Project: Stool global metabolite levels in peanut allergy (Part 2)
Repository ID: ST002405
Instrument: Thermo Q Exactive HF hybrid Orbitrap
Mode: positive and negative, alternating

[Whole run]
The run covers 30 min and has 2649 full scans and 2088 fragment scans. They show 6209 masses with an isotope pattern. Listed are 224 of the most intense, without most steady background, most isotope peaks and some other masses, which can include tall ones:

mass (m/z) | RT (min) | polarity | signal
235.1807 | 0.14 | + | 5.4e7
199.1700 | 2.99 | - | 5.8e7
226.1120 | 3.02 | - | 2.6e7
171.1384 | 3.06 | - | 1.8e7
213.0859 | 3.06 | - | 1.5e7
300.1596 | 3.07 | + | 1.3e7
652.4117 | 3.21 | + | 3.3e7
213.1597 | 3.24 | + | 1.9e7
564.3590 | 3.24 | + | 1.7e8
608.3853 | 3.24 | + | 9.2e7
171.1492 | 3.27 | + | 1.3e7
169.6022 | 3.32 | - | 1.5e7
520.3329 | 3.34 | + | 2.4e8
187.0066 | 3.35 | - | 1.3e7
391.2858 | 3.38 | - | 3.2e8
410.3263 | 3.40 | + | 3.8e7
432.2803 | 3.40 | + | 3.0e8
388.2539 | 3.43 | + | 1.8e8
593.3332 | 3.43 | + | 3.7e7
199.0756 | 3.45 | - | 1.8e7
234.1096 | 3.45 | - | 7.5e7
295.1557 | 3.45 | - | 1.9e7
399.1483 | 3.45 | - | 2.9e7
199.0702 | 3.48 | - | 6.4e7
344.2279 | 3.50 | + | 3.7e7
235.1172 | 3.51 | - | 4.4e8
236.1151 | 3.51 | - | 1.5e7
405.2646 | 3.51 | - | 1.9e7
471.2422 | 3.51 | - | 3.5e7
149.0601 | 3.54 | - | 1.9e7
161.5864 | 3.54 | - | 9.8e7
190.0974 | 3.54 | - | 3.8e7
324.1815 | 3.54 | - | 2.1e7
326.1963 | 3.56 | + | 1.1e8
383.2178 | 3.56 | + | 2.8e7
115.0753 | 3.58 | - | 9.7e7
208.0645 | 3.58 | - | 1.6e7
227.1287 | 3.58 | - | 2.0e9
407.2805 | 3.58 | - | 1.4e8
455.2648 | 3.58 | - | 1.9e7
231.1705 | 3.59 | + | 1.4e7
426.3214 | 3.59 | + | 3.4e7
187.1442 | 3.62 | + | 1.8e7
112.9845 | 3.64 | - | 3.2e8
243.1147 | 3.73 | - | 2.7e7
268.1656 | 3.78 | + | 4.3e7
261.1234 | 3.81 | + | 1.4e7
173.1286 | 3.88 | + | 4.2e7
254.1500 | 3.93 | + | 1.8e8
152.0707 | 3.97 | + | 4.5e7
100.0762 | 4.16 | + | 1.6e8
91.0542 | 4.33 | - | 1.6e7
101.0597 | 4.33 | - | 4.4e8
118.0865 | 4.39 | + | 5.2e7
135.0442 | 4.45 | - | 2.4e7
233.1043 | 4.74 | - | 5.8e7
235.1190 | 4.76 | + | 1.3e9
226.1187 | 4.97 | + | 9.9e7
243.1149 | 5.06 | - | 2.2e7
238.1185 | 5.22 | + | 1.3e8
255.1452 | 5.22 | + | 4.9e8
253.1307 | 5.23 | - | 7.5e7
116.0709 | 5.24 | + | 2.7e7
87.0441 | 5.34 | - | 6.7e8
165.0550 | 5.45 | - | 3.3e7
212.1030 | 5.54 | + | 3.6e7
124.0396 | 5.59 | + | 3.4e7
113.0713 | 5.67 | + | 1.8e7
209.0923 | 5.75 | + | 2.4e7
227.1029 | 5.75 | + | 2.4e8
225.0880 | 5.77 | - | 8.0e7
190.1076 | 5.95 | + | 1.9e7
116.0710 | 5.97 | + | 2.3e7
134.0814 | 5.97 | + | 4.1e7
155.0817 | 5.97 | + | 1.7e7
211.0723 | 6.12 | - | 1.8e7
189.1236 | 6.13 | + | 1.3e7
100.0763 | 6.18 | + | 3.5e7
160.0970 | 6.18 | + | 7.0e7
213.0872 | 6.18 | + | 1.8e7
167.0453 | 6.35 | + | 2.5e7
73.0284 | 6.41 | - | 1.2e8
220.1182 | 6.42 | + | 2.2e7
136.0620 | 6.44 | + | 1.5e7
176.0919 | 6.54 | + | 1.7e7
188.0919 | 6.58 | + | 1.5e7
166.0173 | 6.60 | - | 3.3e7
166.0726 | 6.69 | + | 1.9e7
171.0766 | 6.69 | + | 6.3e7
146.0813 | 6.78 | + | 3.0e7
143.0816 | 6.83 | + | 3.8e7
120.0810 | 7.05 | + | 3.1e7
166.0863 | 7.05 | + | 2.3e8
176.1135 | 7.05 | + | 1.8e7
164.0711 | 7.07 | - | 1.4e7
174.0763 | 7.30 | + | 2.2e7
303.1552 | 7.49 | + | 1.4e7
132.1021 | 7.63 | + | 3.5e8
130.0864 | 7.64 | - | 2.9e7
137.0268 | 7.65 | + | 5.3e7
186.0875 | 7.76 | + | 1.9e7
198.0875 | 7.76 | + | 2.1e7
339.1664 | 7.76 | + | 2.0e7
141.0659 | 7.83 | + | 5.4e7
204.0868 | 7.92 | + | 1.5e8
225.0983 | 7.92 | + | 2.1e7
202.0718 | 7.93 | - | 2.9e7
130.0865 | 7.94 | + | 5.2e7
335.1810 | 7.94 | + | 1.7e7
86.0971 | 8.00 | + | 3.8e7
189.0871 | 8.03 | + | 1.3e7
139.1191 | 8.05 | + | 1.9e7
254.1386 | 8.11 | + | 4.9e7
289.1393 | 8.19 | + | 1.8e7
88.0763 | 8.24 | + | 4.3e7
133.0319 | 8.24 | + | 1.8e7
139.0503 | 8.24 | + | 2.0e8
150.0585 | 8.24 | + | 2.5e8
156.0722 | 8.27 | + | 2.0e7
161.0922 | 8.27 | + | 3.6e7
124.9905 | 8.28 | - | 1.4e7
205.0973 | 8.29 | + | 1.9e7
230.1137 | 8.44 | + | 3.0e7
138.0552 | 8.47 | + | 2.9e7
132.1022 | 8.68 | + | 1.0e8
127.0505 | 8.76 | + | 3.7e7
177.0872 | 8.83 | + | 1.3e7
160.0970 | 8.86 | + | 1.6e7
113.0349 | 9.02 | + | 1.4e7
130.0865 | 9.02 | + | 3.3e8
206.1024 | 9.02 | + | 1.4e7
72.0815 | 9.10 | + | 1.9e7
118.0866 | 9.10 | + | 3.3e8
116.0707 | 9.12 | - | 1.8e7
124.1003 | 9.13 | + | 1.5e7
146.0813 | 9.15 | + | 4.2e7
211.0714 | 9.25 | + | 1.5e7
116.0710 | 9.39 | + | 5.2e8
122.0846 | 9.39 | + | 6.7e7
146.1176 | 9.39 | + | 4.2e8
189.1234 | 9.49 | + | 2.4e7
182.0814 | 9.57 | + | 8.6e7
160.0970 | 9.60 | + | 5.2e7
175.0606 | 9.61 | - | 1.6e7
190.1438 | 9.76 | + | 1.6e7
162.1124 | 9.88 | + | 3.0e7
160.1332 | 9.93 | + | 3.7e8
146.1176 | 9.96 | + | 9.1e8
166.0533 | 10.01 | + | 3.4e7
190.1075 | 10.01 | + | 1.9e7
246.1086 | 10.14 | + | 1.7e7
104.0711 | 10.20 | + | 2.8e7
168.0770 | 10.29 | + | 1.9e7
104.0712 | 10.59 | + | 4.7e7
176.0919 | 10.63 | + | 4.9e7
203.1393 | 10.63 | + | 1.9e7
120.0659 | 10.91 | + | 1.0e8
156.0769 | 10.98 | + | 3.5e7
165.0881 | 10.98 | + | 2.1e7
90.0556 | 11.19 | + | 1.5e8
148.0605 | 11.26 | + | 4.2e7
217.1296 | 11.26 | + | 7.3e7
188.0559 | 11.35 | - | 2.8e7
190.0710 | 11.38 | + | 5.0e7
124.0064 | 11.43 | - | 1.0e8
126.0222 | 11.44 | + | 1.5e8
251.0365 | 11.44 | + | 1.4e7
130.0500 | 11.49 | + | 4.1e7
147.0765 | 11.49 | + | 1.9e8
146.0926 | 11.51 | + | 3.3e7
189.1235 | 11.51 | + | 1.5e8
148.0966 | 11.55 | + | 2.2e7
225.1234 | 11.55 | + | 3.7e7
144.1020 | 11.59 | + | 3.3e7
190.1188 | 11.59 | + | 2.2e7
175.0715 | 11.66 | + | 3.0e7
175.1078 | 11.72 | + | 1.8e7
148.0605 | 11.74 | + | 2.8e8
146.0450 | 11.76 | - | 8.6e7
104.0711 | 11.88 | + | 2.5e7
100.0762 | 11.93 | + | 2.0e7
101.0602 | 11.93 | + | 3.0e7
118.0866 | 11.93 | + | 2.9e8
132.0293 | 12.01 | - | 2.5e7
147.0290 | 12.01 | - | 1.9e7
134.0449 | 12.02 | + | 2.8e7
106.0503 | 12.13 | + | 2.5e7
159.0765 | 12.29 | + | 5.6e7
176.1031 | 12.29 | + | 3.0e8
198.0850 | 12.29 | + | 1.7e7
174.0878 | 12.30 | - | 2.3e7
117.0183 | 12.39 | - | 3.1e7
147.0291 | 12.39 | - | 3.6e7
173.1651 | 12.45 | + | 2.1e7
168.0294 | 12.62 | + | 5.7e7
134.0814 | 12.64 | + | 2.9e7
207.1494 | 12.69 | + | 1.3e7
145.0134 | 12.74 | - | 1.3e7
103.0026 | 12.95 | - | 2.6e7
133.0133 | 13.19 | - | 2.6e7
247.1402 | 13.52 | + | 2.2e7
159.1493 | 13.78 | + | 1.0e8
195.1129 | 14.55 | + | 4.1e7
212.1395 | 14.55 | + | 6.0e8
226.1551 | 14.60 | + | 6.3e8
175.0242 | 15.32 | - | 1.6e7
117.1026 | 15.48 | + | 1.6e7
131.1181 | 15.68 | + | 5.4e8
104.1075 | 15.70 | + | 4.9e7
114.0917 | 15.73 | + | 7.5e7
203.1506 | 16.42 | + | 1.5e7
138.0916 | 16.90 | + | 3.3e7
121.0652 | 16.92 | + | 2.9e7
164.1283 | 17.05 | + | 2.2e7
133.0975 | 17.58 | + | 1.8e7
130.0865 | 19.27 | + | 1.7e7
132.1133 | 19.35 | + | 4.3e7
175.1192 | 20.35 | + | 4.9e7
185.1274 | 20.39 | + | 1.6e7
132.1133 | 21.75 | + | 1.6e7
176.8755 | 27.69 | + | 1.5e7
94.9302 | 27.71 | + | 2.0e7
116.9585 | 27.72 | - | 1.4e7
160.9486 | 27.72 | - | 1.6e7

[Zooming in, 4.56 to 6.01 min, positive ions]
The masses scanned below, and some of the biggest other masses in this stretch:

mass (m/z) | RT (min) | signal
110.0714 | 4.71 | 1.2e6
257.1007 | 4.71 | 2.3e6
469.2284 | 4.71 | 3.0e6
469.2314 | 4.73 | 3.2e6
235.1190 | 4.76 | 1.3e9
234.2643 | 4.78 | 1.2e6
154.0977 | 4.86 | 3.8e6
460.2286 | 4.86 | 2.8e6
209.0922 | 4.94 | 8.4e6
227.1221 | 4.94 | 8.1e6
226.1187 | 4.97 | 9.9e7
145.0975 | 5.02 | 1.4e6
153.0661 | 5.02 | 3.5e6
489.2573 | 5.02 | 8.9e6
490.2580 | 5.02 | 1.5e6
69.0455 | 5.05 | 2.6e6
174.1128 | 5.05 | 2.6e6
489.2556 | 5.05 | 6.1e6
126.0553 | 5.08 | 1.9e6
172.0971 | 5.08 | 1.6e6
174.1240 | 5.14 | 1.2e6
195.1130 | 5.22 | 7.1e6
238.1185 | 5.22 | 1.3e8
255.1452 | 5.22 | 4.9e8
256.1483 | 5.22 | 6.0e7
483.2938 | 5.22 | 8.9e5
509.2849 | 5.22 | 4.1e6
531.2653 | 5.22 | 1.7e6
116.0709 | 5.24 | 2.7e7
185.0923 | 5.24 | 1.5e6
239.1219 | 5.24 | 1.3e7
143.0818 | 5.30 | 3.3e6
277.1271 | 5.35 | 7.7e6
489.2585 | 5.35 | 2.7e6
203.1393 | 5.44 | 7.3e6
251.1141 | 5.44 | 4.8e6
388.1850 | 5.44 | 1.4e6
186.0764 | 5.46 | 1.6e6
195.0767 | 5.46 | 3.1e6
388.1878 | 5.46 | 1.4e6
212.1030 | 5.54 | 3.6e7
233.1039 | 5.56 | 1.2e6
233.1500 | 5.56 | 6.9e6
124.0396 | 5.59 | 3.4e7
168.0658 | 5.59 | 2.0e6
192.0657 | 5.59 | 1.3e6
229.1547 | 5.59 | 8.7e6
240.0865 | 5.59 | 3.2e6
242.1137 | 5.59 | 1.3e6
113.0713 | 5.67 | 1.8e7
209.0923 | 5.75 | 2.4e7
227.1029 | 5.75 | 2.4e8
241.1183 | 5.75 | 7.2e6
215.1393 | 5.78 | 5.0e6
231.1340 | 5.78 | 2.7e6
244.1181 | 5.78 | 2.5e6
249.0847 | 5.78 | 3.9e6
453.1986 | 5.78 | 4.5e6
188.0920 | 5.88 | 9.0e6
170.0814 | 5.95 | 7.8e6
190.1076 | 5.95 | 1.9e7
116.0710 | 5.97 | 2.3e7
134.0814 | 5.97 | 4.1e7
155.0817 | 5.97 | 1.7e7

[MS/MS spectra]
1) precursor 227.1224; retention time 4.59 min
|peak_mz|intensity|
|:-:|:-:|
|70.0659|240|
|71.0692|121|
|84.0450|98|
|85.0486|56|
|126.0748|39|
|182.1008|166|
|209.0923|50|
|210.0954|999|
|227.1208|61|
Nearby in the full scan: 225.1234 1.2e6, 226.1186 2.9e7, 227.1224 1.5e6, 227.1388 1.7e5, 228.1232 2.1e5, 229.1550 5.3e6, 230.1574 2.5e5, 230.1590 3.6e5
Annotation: Ion formula C10H16N3O3+; adduct and structure open. What was isolated is the M+1 isotope of that ion.

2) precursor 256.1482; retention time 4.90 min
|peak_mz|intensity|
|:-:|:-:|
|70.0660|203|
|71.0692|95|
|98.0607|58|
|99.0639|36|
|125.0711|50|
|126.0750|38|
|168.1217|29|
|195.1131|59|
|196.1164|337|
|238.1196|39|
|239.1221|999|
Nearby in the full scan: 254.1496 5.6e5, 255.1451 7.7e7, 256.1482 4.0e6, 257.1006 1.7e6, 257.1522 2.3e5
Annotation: Ion formula probably C11H19N4O3+. What was isolated is the M+1 isotope of that ion.

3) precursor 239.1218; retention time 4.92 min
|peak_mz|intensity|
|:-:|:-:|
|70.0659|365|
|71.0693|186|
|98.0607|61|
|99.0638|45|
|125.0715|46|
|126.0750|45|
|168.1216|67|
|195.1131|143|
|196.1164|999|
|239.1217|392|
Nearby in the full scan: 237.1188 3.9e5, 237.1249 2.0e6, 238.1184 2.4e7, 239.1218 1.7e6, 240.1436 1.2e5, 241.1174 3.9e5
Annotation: Ion formula probably C11H16N3O3+. What was isolated is the M+1 isotope of that ion.

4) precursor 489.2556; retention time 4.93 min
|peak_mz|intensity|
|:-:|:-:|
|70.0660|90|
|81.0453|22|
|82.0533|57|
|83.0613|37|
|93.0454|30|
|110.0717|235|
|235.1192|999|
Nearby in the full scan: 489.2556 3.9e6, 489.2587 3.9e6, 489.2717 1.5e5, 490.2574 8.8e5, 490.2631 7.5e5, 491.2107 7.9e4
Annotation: Low-mass fragments fit 70.0660 C4H8N+. Tentative formulas, best first: C21H37N4O9+, score 0.30. The spectrum may be mixed.

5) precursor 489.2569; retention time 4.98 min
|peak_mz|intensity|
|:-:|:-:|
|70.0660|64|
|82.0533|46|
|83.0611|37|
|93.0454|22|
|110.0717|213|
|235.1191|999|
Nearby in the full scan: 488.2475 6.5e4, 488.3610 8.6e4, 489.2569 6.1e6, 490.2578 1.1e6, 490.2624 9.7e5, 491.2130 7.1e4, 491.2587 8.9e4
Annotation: Low-mass fragments fit 110.0717 C5H8N3+, 70.0660 C4H8N+. Commonly read as 110.0717 (histidine immonium), though other structures fit. Tentative formulas, best first: C21H37N4O9+, score 0.08.

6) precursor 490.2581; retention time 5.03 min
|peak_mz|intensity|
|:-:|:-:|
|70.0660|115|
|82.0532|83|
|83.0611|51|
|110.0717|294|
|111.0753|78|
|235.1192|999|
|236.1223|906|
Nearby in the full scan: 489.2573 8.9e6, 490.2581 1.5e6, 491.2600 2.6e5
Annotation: Low-mass fragments fit 83.0611 C4H7N2+, 70.0660 C4H8N+. Tentative formulas, best first: C22H40N3O7S+, score 0.28.

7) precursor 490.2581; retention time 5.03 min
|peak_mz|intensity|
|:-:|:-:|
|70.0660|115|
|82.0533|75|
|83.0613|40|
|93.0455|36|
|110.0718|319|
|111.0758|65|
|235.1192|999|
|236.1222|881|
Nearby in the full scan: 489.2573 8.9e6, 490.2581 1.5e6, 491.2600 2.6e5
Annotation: Low-mass fragments fit 70.0660 C4H8N+. Tentative formulas, best first: C22H40N3O7S+, score 0.30.

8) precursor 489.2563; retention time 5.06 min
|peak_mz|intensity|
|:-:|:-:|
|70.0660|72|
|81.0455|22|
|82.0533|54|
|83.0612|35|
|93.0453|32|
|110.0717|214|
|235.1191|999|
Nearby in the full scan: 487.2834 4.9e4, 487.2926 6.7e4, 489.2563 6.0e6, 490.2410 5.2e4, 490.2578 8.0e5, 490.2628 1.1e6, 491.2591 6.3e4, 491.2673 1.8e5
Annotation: Low-mass fragments fit 70.0660 C4H8N+. Tentative formulas, best first: C21H37N4O9+, score 0.29.

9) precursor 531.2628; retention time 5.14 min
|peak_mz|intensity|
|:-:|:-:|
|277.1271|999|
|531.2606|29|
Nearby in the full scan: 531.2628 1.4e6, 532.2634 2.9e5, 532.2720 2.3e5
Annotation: Ion formula probably C22H36N8NaO6+. This ion alone may not settle the call.

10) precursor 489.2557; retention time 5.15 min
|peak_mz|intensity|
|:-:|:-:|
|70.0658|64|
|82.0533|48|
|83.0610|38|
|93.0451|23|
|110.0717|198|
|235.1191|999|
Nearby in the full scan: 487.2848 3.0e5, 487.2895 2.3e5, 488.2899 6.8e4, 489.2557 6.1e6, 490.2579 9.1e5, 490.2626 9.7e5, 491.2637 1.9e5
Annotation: Low-mass fragments fit 70.0658 C4H8N+. Tentative formulas, best first: C21H37N4O9+, score 0.29.

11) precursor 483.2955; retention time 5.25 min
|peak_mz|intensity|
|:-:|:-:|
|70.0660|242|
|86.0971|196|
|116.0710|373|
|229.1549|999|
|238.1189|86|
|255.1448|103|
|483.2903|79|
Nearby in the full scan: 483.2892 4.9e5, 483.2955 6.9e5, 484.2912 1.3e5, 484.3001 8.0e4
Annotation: Low-mass fragments fit 116.0710 C5H10NO2+, 86.0971 C5H12N+, 70.0660 C4H8N+. Commonly read as 86.0971 (leucine or isoleucine immonium), 70.0660 (proline immonium), though other structures fit.

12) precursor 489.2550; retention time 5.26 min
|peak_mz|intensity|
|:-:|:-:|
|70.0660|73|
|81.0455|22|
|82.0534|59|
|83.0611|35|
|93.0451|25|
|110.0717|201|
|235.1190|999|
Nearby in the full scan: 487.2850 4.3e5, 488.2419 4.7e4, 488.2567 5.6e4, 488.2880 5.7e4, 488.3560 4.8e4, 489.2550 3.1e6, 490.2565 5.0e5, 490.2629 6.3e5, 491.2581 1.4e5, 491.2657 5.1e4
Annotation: Low-mass fragments fit 70.0660 C4H8N+. Tentative formulas, best first: C21H37N4O9+, score 0.12.

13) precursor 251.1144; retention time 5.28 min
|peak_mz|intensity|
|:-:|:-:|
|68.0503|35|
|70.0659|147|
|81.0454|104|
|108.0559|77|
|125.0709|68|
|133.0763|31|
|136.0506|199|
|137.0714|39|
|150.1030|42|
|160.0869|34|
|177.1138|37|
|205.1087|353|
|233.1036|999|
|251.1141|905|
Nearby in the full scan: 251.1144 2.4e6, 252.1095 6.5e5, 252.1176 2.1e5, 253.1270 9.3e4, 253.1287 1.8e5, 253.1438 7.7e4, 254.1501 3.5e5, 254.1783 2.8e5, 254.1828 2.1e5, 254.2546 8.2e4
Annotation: Ion C11H15N4O3+, likely [M+H]+ of C11H14N4O3; structure open. Likely class: Carboxylic acids and derivatives.
Peak formulas, by exact mass: 70.0659 C4H8N+; 81.0454 C4H5N2+; 108.0559 C5H6N3+; 125.0709 C6H9N2O+; 136.0506 C6H6N3O+; 150.1030 C8H12N3+; 205.1087 C10H13N4O+ (loss of CH2O2); 233.1036 C11H13N4O2+ (loss of H2O); 251.1141 C11H15N4O3+ (precursor)

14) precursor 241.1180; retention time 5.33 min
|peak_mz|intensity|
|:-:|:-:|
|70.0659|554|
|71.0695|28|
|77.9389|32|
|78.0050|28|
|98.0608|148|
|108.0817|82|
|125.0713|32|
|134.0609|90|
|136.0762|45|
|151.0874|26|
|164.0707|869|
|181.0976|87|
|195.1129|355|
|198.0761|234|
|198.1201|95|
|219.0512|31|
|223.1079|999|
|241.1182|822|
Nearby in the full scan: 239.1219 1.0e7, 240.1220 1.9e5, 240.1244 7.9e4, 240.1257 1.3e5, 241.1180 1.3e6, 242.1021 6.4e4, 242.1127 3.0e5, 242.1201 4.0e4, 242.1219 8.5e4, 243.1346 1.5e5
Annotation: Ion C11H17N2O4+, likely [M+H]+ of C11H16N2O4; structure open. Likely class: Carboxylic acids and derivatives.
Peak formulas, by exact mass: 70.0659 C4H8N+; 98.0608 C5H8NO+; 108.0817 C7H10N+; 134.0609 C8H8NO+; 136.0762 C8H10NO+; 164.0707 C9H10NO2+ (loss of C2H7NO2); 181.0976 C9H13N2O2+ (loss of C2H4O2); 195.1129 C10H15N2O2+ (loss of CH2O2); 198.0761 C9H12NO4+ (loss of C2H5N); 223.1079 C11H15N2O3+ (loss of H2O); 241.1182 C11H17N2O4+ (precursor)
Chance of each structure for C11H16N2O4 [M+H]+: Matsudipeptide A, CC1OOC(C)N2C(=O)C3CCCN3C(=O)C12: 0.13; O=C(O)CCCC1NC(=O)C2CCCN2C1=O (in silico): 0.09; O=C1C2CCCN2C(=O)C2(O)CCCC(O)N12 (in silico): 0.04; other: 0.74

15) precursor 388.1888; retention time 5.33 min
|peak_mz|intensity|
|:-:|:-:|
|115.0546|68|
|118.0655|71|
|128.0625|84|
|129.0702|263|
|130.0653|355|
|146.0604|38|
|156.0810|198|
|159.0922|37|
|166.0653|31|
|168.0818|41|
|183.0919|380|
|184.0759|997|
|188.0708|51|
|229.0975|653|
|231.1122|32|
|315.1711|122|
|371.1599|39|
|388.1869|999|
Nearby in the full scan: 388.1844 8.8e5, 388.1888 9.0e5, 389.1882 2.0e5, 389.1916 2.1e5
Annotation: Low-mass fragments fit 156.0810 C11H10N+, 130.0653 C9H8N+, 129.0702 C10H9+, 118.0655 C8H8N+, 115.0546 C9H7+. Commonly read as 130.0653 (indole methylene), though other structures fit. Tentative formulas, best first: C20H26N3O5+, score 0.24.

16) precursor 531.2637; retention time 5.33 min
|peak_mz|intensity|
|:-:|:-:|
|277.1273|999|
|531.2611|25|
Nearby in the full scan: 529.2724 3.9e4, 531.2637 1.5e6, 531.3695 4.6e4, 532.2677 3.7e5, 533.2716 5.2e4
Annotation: Ion formula probably C22H36N8NaO6+. This ion alone may not settle the call.

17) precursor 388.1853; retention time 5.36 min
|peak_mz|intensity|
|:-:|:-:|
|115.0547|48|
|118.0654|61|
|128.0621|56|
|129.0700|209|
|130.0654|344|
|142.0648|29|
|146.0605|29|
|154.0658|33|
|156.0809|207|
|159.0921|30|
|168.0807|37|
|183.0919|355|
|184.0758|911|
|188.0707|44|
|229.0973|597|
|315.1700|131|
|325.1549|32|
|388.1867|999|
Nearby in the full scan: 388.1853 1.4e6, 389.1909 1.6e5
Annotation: Low-mass fragments fit 156.0809 C11H10N+, 130.0654 C9H8N+, 129.0700 C10H9+, 118.0654 C8H8N+, 115.0547 C9H7+. Commonly read as 130.0654 (indole methylene), though other structures fit. Tentative formulas, best first: C20H26N3O5+, score 0.42.

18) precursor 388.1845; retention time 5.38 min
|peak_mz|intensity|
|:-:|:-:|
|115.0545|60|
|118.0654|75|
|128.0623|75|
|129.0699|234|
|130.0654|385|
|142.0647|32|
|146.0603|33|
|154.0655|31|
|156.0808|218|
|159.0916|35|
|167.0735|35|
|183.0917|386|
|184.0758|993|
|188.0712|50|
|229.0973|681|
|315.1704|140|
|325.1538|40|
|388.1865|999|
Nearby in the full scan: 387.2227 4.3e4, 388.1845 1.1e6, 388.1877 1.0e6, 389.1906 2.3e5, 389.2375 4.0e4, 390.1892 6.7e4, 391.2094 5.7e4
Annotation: Low-mass fragments fit 156.0808 C11H10N+, 130.0654 C9H8N+, 129.0699 C10H9+, 118.0654 C8H8N+, 115.0545 C9H7+. Commonly read as 130.0654 (indole methylene), though other structures fit. Tentative formulas, best first: C18H27N3NaO5+, score 0.35.

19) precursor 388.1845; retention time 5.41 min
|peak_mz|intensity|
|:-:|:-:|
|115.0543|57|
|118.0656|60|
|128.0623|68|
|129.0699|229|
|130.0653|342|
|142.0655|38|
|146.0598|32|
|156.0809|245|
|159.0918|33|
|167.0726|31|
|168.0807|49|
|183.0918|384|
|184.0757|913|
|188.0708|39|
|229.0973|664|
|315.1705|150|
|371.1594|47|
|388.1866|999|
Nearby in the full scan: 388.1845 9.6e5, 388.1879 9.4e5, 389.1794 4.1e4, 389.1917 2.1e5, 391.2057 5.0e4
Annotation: Low-mass fragments fit 156.0809 C11H10N+, 130.0653 C9H8N+, 129.0699 C10H9+, 118.0656 C8H8N+, 115.0543 C9H7+. Commonly read as 130.0653 (indole methylene), though other structures fit. Tentative formulas, best first: C18H27N3NaO5+, score 0.35.

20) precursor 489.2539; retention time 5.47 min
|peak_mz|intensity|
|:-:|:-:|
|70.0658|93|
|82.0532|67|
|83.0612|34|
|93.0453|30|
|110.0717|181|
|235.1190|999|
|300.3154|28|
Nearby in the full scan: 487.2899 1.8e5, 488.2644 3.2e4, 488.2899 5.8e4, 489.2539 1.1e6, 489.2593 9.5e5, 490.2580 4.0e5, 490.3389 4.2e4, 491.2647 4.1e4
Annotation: Low-mass fragments fit 70.0658 C4H8N+. Tentative formulas, best first: C19H38N4NaO9+, score 0.13; C25H37N4O4S+, score 0.09.

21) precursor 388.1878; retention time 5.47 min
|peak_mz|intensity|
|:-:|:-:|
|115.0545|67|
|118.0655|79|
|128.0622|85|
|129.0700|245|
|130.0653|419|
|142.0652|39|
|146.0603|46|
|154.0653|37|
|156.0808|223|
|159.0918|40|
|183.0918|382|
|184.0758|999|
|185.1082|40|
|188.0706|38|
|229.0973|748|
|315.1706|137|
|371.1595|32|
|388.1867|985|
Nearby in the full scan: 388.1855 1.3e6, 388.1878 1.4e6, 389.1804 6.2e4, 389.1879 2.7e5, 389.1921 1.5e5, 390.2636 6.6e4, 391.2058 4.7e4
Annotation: Tentative formulas, best first: C20H26N3O5+, score 0.74. The first would be C20H25N3O5 as [M+H]+. Under C20H26N3O5+: peaks explained: 315.1706 C18H23N2O3+, 229.0973 C13H13N2O2+, 185.1082 C12H13N2+, 184.0758 C12H10NO+, 183.0918 C12H11N2+, 156.0808 C11H10N+, 146.0603 C9H8NO+, 130.0653 C9H8N+, 129.0700 C10H9+, 118.0655 C8H8N+, 115.0545 C9H7+.

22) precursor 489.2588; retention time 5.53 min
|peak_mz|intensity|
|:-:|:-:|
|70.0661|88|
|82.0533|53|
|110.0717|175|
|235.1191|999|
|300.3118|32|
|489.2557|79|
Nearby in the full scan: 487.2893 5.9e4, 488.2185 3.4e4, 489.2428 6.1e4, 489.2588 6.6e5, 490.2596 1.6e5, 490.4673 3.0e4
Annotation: No annotation.

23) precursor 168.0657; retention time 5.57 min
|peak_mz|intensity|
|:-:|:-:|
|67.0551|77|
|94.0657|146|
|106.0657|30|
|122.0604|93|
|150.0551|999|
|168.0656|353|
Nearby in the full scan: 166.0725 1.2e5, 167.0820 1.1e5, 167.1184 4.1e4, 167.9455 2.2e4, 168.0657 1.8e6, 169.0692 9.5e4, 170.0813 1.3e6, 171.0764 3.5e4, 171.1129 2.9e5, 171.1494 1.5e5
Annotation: Ion C8H10NO3+, likely [M+H]+ of C8H9NO3; structure open. Likely class: Pyridines and derivatives.
Peak formulas, by exact mass: 67.0551 C5H7+; 94.0657 C6H8N+ (loss of C2H2O3); 122.0604 C7H8NO+ (loss of CH2O2); 150.0551 C8H8NO2+ (loss of H2O); 168.0656 C8H10NO3+ (precursor)
Chance of each structure for C8H9NO3 [M+H]+: Pyridoxal, Cc1ncc(CO)c(C=O)c1O: 0.15; other: 0.85

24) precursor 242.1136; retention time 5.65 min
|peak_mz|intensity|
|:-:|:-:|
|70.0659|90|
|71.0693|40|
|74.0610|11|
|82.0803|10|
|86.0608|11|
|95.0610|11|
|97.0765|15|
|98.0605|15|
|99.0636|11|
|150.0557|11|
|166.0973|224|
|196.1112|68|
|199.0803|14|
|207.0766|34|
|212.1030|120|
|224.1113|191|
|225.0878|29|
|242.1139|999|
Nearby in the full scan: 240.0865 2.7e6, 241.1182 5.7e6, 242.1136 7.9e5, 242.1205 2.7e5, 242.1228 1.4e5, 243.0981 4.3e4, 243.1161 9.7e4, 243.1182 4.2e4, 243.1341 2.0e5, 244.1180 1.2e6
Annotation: Ion formula C10H16N3O4+; adduct and structure open. This scan alone may not settle the call.
Peak formulas, by exact mass: 70.0659 C4H8N+; 74.0610 C3H8NO+; 86.0608 C4H8NO+; 95.0610 C5H7N2+; 97.0765 C5H9N2+; 98.0605 C5H8NO+; 150.0557 C8H8NO2+ (loss of C2H8N2O2); 166.0973 C8H12N3O+ (loss of C2H4O3); 207.0766 C10H11N2O3+ (loss of H2O + NH3); 212.1030 C9H14N3O3+ (loss of CH2O); 225.0878 C10H13N2O4+ (loss of NH3); 242.1139 C10H16N3O4+ (precursor)

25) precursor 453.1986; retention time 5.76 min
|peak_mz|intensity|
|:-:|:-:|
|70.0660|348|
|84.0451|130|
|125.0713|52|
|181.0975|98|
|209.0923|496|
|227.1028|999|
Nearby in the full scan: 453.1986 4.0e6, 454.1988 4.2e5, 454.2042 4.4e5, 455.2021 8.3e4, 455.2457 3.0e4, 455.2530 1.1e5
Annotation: Ion formula C20H29N4O8+; adduct and structure open.
Peak formulas, by exact mass: 70.0660 C4H8N+; 84.0451 C4H6NO+; 125.0713 C6H9N2O+; 181.0975 C9H13N2O2+; 209.0923 C10H13N2O3+; 227.1028 C10H15N2O4+

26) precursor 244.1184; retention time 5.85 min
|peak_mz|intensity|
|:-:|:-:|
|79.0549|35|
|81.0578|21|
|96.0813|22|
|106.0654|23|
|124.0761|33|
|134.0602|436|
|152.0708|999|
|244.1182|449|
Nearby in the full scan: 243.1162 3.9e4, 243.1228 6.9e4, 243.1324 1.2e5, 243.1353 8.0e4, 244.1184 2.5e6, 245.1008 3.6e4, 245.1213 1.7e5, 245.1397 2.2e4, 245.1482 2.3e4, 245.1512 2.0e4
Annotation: Ion formula C11H18NO5+; adduct and structure open. Likely class: Pyridines and derivatives.
Peak formulas, by exact mass: 134.0602 C8H8NO+; 152.0708 C8H10NO2+ (loss of C3H8O3); 244.1182 C11H18NO5+ (precursor)

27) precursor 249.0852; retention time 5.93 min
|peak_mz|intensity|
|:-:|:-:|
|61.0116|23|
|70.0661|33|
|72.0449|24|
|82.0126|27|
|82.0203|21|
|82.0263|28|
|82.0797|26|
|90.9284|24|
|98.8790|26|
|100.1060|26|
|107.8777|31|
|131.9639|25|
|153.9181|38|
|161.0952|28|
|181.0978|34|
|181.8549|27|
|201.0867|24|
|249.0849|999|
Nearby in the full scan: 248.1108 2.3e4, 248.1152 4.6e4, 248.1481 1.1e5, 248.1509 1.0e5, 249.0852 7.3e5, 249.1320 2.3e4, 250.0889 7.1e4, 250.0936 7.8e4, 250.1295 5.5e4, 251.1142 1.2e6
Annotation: Ion formula C10H14N2NaO4+; adduct and structure open. This ion alone may not settle the call.

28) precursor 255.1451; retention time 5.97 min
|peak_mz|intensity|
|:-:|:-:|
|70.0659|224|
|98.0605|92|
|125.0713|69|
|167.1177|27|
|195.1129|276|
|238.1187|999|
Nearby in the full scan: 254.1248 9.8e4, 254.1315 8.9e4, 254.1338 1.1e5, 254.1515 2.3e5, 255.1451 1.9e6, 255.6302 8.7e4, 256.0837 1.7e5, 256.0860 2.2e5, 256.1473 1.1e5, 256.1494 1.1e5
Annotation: Ion C11H19N4O3+, likely [M+H]+ of C11H18N4O3; structure open.
Peak formulas, by exact mass: 70.0659 C4H8N+; 98.0605 C5H8NO+; 125.0713 C6H9N2O+; 195.1129 C10H15N2O2+ (loss of CH4N2O); 238.1187 C11H16N3O3+ (loss of NH3)
Chance of each structure for C11H18N4O3 [M+H]+: NC(=O)NCCCC1NC(=O)C2CCCN2C1=O (in silico): 0.20; other: 0.80

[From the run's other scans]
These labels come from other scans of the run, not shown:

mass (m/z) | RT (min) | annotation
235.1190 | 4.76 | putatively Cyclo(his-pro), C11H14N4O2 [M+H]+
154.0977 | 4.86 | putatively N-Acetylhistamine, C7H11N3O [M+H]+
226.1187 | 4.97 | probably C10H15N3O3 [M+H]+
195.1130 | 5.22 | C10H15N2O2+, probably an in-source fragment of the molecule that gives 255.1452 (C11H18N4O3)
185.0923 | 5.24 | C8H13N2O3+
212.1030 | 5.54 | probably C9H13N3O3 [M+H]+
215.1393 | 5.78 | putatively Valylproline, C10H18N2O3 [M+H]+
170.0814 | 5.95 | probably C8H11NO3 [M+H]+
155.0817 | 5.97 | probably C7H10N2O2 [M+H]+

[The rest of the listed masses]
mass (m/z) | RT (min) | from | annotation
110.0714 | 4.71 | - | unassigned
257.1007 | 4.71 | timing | probably [M+Na]+ of the molecule that gives 235.1190 (putatively Cyclo(his-pro))
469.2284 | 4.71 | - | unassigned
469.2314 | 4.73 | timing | probably [2M+H]+ of the molecule that gives 235.1190 (putatively Cyclo(his-pro))
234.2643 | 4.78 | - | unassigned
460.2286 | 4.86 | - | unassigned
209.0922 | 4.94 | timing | probably [M+H-NH3]+ of the molecule that gives 226.1187 (C10H15N3O3)
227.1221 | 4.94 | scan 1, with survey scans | probably an isotope peak of 226.1187
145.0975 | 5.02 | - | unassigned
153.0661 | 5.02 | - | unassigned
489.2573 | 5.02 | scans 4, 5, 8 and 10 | unassigned
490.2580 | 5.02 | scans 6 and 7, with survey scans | probably an isotope peak of 489.2556
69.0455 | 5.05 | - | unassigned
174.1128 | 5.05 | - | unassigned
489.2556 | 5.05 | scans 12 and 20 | unassigned
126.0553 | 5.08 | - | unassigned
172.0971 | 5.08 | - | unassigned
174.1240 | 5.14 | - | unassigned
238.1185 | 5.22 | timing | probably [M+H-NH3]+ of the molecule that gives 255.1452 (C11H18N4O3)
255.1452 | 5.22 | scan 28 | probably C11H18N4O3 [M+H]+
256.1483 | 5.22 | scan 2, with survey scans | probably an isotope peak of 255.1452
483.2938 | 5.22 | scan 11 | unassigned
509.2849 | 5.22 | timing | probably [2M+H]+ of the molecule that gives 255.1452 (C11H18N4O3)
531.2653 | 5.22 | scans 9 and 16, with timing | probably [2M+Na]+ of the molecule that gives 255.1452 (C11H18N4O3)
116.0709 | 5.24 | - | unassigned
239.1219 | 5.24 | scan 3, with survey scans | probably an isotope peak of 238.1185
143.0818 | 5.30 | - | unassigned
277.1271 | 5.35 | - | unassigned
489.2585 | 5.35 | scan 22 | unassigned
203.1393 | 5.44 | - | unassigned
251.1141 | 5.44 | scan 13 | probably C11H14N4O3 [M+H]+
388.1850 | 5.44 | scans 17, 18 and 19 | unassigned
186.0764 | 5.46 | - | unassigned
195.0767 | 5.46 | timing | probably [M+H-NH3]+ of the molecule that gives 212.1030 (C9H13N3O3)
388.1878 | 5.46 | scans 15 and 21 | unassigned
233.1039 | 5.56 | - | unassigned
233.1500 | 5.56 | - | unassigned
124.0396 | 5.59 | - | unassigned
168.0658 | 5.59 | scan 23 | probably C8H9NO3 [M+H]+
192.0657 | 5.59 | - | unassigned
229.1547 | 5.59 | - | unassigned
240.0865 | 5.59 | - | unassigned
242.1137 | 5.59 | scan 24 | probably C10H16N3O4+
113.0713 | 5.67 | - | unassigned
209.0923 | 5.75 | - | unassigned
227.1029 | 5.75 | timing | probably [M+H]+ of the molecule that gives 249.0847 (C10H14N2O4)
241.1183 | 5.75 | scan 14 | probably C11H16N2O4 [M+H]+
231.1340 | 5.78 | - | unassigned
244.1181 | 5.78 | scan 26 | C11H18NO5+
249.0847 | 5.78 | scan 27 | probably C10H14N2NaO4+, which with 227.1029 and 453.1986 fits [M+Na]+ of C10H14N2O4
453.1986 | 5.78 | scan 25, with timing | probably [2M+H]+ of the molecule that gives 249.0847 (C10H14N2O4)
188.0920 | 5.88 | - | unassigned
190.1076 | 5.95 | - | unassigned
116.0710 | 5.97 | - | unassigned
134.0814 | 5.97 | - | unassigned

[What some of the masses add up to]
- At 4.76 min, 3 masses probably come from one molecule, putatively Cyclo(his-pro) (C11H14N4O2): 235.1190 [M+H]+, 257.1007 [M+Na]+ and 469.2314 [2M+H]+.
- At 4.97 min, 2 masses probably come from one molecule, C10H15N3O3: 226.1187 [M+H]+ and 209.0922 [M+H-NH3]+.
- At 5.22 min, 5 masses probably come from one molecule, C11H18N4O3: 255.1452 [M+H]+, 509.2849 [2M+H]+, 531.2653 [2M+Na]+, 238.1185 [M+H-NH3]+ and 195.1130 fragment.
- At 5.54 min, 2 masses probably come from one molecule, C9H13N3O3: 212.1030 [M+H]+ and 195.0767 [M+H-NH3]+.
- At 5.78 min, 3 masses probably come from one molecule, C10H14N2O4: 249.0847 [M+Na]+, 227.1029 [M+H]+ and 453.1986 [2M+H]+.